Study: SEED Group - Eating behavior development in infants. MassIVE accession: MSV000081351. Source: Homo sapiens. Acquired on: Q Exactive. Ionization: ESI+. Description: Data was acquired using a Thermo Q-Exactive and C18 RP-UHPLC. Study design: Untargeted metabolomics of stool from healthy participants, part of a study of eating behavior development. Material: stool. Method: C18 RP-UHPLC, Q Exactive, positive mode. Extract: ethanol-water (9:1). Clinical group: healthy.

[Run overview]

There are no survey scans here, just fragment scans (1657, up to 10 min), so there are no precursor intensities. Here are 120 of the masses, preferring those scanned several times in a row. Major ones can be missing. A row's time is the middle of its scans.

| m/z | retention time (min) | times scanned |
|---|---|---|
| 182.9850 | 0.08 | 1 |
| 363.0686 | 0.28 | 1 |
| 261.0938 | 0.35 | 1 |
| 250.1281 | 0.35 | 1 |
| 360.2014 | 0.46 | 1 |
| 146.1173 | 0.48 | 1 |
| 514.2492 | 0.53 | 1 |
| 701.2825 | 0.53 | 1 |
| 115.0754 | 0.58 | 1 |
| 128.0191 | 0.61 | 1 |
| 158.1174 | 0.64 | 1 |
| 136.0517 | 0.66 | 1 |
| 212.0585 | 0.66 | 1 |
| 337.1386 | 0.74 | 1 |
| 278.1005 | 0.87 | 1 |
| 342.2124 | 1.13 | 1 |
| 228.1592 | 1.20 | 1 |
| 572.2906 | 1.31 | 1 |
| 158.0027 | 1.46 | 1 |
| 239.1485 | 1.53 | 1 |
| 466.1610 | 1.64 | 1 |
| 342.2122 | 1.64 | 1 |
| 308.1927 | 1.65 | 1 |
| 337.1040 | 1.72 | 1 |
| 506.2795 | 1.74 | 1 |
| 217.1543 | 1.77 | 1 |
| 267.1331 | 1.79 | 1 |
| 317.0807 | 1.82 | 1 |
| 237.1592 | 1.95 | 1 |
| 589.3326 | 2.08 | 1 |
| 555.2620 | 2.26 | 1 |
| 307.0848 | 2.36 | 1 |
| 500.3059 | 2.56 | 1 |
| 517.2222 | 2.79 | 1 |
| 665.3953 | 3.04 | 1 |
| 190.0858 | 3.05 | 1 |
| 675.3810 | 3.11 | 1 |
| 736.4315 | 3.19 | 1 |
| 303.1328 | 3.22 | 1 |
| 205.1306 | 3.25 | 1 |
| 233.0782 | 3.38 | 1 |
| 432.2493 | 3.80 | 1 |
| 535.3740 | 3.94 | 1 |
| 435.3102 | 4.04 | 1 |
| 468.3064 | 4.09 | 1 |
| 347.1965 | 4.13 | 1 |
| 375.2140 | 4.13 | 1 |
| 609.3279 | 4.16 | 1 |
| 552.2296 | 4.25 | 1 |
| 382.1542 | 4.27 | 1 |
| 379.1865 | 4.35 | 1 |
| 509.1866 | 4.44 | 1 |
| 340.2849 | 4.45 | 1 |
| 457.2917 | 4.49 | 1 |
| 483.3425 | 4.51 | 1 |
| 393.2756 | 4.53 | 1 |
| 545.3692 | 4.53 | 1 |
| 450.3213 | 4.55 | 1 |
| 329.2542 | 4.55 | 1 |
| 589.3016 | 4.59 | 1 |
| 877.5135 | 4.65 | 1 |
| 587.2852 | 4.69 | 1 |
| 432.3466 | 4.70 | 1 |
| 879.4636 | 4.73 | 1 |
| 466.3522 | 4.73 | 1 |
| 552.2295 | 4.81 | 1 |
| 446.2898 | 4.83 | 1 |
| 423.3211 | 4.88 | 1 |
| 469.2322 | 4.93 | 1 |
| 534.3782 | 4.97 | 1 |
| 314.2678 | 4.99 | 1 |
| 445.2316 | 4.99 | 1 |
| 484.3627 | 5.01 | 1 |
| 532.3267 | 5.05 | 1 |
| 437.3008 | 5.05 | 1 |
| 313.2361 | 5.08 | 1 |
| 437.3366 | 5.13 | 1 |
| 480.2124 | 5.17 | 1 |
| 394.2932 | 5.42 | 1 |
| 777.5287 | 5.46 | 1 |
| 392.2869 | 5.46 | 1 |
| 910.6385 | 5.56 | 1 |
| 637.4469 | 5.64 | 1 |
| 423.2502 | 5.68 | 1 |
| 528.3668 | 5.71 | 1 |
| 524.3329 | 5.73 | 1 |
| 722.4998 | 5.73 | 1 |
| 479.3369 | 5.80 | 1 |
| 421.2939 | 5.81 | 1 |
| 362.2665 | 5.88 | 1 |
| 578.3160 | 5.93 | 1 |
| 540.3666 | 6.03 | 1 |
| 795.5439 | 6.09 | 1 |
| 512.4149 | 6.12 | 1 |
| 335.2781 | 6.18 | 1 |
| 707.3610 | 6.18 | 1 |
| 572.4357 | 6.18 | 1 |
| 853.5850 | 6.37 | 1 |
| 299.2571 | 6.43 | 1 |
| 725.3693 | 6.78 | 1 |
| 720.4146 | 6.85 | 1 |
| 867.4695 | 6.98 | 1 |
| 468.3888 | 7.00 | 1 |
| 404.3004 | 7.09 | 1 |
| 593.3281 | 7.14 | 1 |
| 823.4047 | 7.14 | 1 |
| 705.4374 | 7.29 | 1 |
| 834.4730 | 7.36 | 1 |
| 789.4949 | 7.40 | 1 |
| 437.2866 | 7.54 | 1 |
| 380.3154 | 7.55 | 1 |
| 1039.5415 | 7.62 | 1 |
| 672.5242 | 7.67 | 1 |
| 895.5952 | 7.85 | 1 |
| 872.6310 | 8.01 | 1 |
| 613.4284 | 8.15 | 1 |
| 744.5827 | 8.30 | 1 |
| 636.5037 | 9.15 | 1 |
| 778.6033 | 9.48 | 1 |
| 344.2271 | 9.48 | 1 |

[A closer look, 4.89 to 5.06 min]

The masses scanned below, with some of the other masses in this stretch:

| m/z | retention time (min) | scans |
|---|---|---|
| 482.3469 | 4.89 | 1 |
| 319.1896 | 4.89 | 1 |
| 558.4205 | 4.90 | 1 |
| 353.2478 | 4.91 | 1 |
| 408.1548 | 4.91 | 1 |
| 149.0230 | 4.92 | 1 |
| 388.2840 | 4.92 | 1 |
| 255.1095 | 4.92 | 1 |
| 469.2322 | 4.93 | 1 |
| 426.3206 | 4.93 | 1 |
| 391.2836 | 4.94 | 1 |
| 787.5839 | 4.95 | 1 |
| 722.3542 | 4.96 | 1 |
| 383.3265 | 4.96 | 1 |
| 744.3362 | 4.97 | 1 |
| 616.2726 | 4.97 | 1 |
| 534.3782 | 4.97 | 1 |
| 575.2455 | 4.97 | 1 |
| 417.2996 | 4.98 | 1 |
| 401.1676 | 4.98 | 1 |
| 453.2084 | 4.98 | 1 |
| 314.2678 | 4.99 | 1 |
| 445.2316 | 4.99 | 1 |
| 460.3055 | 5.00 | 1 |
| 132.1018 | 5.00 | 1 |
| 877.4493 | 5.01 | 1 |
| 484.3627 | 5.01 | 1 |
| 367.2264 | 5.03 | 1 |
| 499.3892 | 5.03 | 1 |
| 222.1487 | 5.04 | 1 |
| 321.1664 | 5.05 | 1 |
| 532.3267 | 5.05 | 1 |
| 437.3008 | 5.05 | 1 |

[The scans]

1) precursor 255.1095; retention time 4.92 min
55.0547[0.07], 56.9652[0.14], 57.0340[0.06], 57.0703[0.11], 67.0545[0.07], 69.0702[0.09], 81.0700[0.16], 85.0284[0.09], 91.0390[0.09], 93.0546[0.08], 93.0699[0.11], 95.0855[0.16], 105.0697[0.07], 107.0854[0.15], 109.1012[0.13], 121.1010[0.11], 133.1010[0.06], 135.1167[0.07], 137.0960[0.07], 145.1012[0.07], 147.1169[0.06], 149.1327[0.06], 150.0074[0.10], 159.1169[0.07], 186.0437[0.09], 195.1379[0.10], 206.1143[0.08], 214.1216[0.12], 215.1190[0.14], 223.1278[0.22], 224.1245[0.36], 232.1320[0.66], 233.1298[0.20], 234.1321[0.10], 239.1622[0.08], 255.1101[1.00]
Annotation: Fragments with one fitting formula: 109.1012 C8H13+, 107.0854 C8H11+, 95.0855 C7H11+, 81.0700 C6H9+, 57.0703 C4H9+.

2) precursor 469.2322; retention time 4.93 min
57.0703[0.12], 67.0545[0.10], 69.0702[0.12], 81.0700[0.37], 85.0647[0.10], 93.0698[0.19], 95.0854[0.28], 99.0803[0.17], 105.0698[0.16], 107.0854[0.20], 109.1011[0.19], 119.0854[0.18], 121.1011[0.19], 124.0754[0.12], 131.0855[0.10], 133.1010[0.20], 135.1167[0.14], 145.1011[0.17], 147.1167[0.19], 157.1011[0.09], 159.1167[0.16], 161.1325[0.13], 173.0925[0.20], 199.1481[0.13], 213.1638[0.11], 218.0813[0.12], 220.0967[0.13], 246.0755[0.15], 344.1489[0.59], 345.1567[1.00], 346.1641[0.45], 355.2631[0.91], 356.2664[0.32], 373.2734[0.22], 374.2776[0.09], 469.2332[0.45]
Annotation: Fragments with one fitting formula: 133.1010 C10H13+, 107.0854 C8H11+, 95.0854 C7H11+, 93.0698 C7H9+, 81.0700 C6H9+.

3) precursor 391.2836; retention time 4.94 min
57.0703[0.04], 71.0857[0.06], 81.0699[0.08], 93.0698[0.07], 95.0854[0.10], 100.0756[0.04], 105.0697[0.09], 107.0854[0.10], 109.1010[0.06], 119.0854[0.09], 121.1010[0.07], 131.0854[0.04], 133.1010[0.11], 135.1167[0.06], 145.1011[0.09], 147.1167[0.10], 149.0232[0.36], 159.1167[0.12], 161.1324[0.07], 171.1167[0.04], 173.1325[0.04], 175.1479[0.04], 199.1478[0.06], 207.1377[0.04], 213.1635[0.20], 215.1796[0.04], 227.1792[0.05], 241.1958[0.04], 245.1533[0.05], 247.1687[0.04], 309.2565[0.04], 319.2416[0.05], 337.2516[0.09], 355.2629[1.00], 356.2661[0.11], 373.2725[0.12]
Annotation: Peaks explained: 373.2725 C24H37O3+, 355.2629 C24H35O2+, 213.1635 C16H21+, 159.1167 C12H15+, 149.0232 C8H5O3+, 133.1010 C10H13+. [M+H]+ of C24H38O4; probably 12-Ketolithocholic acid, CC(CCC(=O)O)C1CCC2C3CCC4CC(O)CCC4(C)C3CC(=O)C12C or a near isomer. Likely class: Steroids and steroid derivatives.
Possible structures for C24H38O4 [M+H]+ (probability): 12-Ketolithocholic acid, CC(CCC(=O)O)C1CCC2C3CCC4CC(O)CCC4(C)C3CC(=O)C12C (14%); 3beta-Hydroxy-11-oxo-5beta-cholan-24-oic Acid, CC(CCC(=O)O)C1CCC2C3CCC4CC(O)CCC4(C)C3C(=O)CC12C (12%); 3alpha,7beta-Dihydroxy-5beta-chol-22-en-24-oic Acid, CC(C=CC(=O)O)C1CCC2C3C(O)CC4CC(O)CCC4(C)C3CCC12C (6%); 7beta-Hydroxy-12-oxo-5beta-cholan-24-oic Acid, CC(CCC(=O)O)C1CCC2C3C(O)CC4CCCCC4(C)C3CC(=O)C12C (5%); other (63%)

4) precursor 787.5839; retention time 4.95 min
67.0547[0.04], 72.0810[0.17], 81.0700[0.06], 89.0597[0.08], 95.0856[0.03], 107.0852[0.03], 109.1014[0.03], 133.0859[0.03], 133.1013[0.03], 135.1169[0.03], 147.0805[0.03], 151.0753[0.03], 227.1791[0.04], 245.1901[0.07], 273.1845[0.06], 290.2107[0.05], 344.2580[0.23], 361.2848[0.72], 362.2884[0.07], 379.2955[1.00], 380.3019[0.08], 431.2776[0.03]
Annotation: Fragments with one fitting formula: 89.0597 C4H9O2+, 81.0700 C6H9+, 72.0810 C4H10N+.

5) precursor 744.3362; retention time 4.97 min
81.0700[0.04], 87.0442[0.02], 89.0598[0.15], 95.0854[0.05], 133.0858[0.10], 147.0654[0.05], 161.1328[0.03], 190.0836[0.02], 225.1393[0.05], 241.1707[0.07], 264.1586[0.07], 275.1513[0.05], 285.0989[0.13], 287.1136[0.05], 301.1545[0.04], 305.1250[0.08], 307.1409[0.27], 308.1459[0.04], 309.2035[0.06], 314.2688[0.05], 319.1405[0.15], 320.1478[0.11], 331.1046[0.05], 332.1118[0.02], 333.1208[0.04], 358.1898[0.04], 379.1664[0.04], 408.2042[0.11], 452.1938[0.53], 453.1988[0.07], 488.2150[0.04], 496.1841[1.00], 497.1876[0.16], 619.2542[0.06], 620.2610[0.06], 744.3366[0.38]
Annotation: Fragments with one fitting formula: 133.0858 C6H13O3+, 95.0854 C7H11+, 89.0598 C4H9O2+.

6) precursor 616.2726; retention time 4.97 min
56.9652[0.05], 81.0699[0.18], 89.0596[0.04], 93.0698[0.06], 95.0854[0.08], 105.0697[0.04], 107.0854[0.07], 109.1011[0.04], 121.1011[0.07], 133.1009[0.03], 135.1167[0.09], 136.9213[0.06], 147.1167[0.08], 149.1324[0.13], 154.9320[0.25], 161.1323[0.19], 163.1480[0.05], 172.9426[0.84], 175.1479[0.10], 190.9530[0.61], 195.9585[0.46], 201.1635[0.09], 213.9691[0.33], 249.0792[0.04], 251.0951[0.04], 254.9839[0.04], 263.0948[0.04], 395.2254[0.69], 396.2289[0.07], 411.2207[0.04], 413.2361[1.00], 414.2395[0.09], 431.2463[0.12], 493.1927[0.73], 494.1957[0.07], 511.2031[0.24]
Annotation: Fragments with one fitting formula: 161.1323 C12H17+, 149.1324 C11H17+, 135.1167 C10H15+, 95.0854 C7H11+, 81.0699 C6H9+.

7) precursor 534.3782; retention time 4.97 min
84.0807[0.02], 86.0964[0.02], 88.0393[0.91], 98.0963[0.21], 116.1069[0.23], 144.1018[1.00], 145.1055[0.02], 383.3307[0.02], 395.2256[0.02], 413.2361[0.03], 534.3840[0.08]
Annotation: Fragments: 144.1018 C7H14NO2+, 116.1069 C6H14NO+, 98.0963 C6H12N+, 88.0393 C3H6NO2+. Tentative composition C31H52NO6+.

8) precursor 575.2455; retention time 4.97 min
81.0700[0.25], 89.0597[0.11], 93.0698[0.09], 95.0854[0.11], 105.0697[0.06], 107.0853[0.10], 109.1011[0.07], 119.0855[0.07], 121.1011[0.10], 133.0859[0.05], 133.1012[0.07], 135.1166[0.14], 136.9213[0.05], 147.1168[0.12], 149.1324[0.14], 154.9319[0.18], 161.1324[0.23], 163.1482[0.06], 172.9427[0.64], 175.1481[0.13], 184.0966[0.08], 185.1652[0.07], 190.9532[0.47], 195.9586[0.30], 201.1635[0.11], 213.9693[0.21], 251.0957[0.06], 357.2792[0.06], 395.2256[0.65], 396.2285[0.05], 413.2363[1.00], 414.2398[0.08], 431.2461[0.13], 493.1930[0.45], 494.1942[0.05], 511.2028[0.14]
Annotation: Fragments with one fitting formula: 161.1324 C12H17+, 149.1324 C11H17+, 147.1168 C11H15+, 135.1166 C10H15+, 81.0700 C6H9+.

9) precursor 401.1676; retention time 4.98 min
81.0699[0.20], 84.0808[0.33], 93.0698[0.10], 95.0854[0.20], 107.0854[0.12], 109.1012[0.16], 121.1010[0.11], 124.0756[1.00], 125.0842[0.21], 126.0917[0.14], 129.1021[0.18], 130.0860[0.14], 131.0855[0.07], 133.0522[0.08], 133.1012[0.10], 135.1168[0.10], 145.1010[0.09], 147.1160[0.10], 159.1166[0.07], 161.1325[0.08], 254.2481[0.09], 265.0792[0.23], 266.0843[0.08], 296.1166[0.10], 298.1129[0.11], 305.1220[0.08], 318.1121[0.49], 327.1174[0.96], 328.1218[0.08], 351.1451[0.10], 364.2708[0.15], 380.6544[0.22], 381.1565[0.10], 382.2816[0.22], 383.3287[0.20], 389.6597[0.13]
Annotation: Fragments with one fitting formula: 124.0756 C7H10NO+, 109.1012 C8H13+, 95.0854 C7H11+, 84.0808 C5H10N+, 81.0699 C6H9+. Commonly read as 84.0808 (lysine or pipecolate immonium), though other structures fit.

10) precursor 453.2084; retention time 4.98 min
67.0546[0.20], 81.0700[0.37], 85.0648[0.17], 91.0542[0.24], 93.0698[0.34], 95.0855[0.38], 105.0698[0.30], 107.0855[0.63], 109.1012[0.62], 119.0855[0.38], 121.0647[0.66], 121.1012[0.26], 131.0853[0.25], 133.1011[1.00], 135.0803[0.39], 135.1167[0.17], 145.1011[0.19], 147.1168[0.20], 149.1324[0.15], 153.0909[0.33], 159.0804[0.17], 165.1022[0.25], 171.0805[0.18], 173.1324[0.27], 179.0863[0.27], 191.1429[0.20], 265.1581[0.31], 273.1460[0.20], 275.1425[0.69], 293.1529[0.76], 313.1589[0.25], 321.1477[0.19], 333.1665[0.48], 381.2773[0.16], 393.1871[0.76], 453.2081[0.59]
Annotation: Assigned product ions: 393.1871 C22H27F2O4+, 275.1425 C17H20FO2+, 133.1011 C10H13+, 121.0647 C8H9O+, 109.1012 C8H13+, 107.0855 C8H11+. [M+H]+ of C24H30F2O6; best candidate, uncertain: CCC(=O)OC1(C(=O)O)C(C)CC2C3CC(F)C4=CC(=O)C=CC4(C)C3(F)C(O)CC21C.
Possible structures for C24H30F2O6 [M+H]+ (probability): CCC(=O)OC1(C(=O)O)C(C)CC2C3CC(F)C4=CC(=O)C=CC4(C)C3(F)C(O)CC21C (68%); other (32%)

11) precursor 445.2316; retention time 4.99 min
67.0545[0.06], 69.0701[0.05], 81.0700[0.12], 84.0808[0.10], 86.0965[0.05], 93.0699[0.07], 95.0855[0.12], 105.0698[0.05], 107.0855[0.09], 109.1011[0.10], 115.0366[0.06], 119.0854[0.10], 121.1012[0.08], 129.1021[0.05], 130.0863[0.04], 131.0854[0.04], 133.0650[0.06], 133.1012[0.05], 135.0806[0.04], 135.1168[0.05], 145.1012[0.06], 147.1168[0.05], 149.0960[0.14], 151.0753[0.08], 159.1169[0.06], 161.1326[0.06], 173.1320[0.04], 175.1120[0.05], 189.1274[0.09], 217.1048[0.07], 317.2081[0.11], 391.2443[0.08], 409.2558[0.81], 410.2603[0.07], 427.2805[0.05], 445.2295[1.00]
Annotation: Neutral losses: HCl to 409.2558. Fragments with one fitting formula: 149.0960 C10H13O+, 119.0854 C9H11+, 109.1011 C8H13+, 95.0855 C7H11+, 81.0700 C6H9+.

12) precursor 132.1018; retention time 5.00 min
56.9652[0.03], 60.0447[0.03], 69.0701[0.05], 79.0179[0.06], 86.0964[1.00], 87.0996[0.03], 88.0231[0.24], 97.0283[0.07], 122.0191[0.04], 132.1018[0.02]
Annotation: Fragment formulas: 86.0964 C5H12N+, 69.0701 C5H9+. Tentatively Leucine, CC(C)CC(N)C(=O)O or a related isomer (C6H13NO2, [M+H]+). Likely class: Carboxylic acids and derivatives.

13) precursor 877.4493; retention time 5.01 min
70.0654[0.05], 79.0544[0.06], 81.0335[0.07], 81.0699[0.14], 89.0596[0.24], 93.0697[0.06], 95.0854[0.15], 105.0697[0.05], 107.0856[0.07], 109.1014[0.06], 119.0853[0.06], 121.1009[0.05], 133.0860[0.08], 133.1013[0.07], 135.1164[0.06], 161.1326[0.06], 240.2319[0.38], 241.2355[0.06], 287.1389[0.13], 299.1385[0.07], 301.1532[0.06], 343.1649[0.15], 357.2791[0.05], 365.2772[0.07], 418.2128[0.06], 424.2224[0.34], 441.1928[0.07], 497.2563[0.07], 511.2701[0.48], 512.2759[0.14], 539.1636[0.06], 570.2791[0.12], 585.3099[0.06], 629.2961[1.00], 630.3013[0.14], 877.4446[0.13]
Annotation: Fragments with one fitting formula: 133.0860 C6H13O3+, 107.0856 C8H11+, 95.0854 C7H11+, 89.0596 C4H9O2+, 81.0699 C6H9+. Commonly read as 89.0596 (polyethylene glycol unit), though other structures fit.

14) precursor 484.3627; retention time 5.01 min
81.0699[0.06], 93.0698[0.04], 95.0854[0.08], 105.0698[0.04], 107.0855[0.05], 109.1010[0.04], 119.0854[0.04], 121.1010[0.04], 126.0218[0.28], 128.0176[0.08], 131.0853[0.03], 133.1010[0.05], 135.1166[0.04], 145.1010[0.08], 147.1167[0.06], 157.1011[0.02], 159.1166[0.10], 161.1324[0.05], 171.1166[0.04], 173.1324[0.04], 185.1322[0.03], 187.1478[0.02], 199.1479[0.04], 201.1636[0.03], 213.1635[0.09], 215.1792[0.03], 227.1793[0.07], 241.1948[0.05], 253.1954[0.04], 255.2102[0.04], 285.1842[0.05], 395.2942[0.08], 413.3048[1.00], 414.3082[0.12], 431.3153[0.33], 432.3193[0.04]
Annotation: Peaks explained: 431.3153 C27H43O4+, 413.3048 C27H41O3+, 159.1166 C12H15+. Ion C27H50NO6+, likely [M+NH4]+ of C27H46O6; structure open. Likely class: Steroids and steroid derivatives.
Possible structures for C27H46O6 [M+NH4]+ (probability): CC(CCC(O)C(C)C(=O)O)C1CCC2C3C(O)CC4CC(O)CCC4(C)C3CC(O)C12C (9%); CC(CCCC(CO)C(=O)O)C1CCC2C3C(O)CC4CC(O)CCC4(C)C3CC(O)C12C (8%); CC(CCCC(C)C1CCC2C3C(O)CC4CC(O)CC(O)C4(C)C3CC(O)C12C)C(=O)O (3%); other (80%)

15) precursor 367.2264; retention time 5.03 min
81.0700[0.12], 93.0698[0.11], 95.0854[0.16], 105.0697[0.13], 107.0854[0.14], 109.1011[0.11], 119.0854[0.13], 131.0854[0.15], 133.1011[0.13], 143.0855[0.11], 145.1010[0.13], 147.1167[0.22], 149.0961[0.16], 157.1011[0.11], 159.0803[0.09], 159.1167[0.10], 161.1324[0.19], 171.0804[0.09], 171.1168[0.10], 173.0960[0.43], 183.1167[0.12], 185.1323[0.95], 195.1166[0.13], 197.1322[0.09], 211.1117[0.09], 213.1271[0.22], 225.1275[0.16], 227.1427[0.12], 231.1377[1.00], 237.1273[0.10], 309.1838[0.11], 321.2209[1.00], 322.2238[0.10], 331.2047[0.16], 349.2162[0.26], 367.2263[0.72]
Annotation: Fragments: 321.2209 C23H29O+, 231.1377 C15H19O2+, 185.1323 C14H17+, 173.0960 C12H13O+. Composition C24H31O3+; not identified further.

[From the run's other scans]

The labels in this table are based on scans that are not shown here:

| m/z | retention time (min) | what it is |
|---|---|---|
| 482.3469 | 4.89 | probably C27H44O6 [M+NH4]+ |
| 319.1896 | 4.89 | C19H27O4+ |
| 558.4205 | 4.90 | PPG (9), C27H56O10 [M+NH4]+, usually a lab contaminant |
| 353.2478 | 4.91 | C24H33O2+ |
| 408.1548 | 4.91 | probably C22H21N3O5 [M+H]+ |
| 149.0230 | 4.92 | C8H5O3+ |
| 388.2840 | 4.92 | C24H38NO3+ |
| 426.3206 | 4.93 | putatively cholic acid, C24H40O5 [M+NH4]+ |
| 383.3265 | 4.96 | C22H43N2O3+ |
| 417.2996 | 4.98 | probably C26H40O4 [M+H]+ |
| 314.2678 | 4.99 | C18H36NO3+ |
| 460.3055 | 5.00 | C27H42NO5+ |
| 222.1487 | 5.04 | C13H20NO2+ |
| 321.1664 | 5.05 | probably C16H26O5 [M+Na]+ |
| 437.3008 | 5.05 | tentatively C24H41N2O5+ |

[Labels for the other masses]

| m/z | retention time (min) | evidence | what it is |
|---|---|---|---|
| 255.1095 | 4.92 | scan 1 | no label |
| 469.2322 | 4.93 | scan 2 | no label |
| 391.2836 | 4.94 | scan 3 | likely 12-Ketolithocholic acid or an isomer, C24H38O4 [M+H]+ |
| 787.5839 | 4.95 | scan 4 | no label |
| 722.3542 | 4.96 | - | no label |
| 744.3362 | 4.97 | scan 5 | no label |
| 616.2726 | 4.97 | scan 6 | no label |
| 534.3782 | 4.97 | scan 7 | tentatively C31H52NO6+ |
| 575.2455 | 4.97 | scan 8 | no label |
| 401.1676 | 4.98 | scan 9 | no label |
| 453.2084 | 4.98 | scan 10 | tentatively CCC(=O)OC1(C(=O)O)C(C)CC2C3CC(F)C4=CC(=O)C=CC4(C)C3(F)C(O)CC21C, C24H30F2O6 [M+H]+ |
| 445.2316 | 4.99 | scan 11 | no label |
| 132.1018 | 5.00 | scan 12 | tentatively Leucine or an isomer, C6H13NO2 [M+H]+ |
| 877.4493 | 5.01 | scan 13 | no label |
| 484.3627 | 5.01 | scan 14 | probably C27H46O6 [M+NH4]+ |
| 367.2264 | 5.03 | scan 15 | C24H31O3+ |
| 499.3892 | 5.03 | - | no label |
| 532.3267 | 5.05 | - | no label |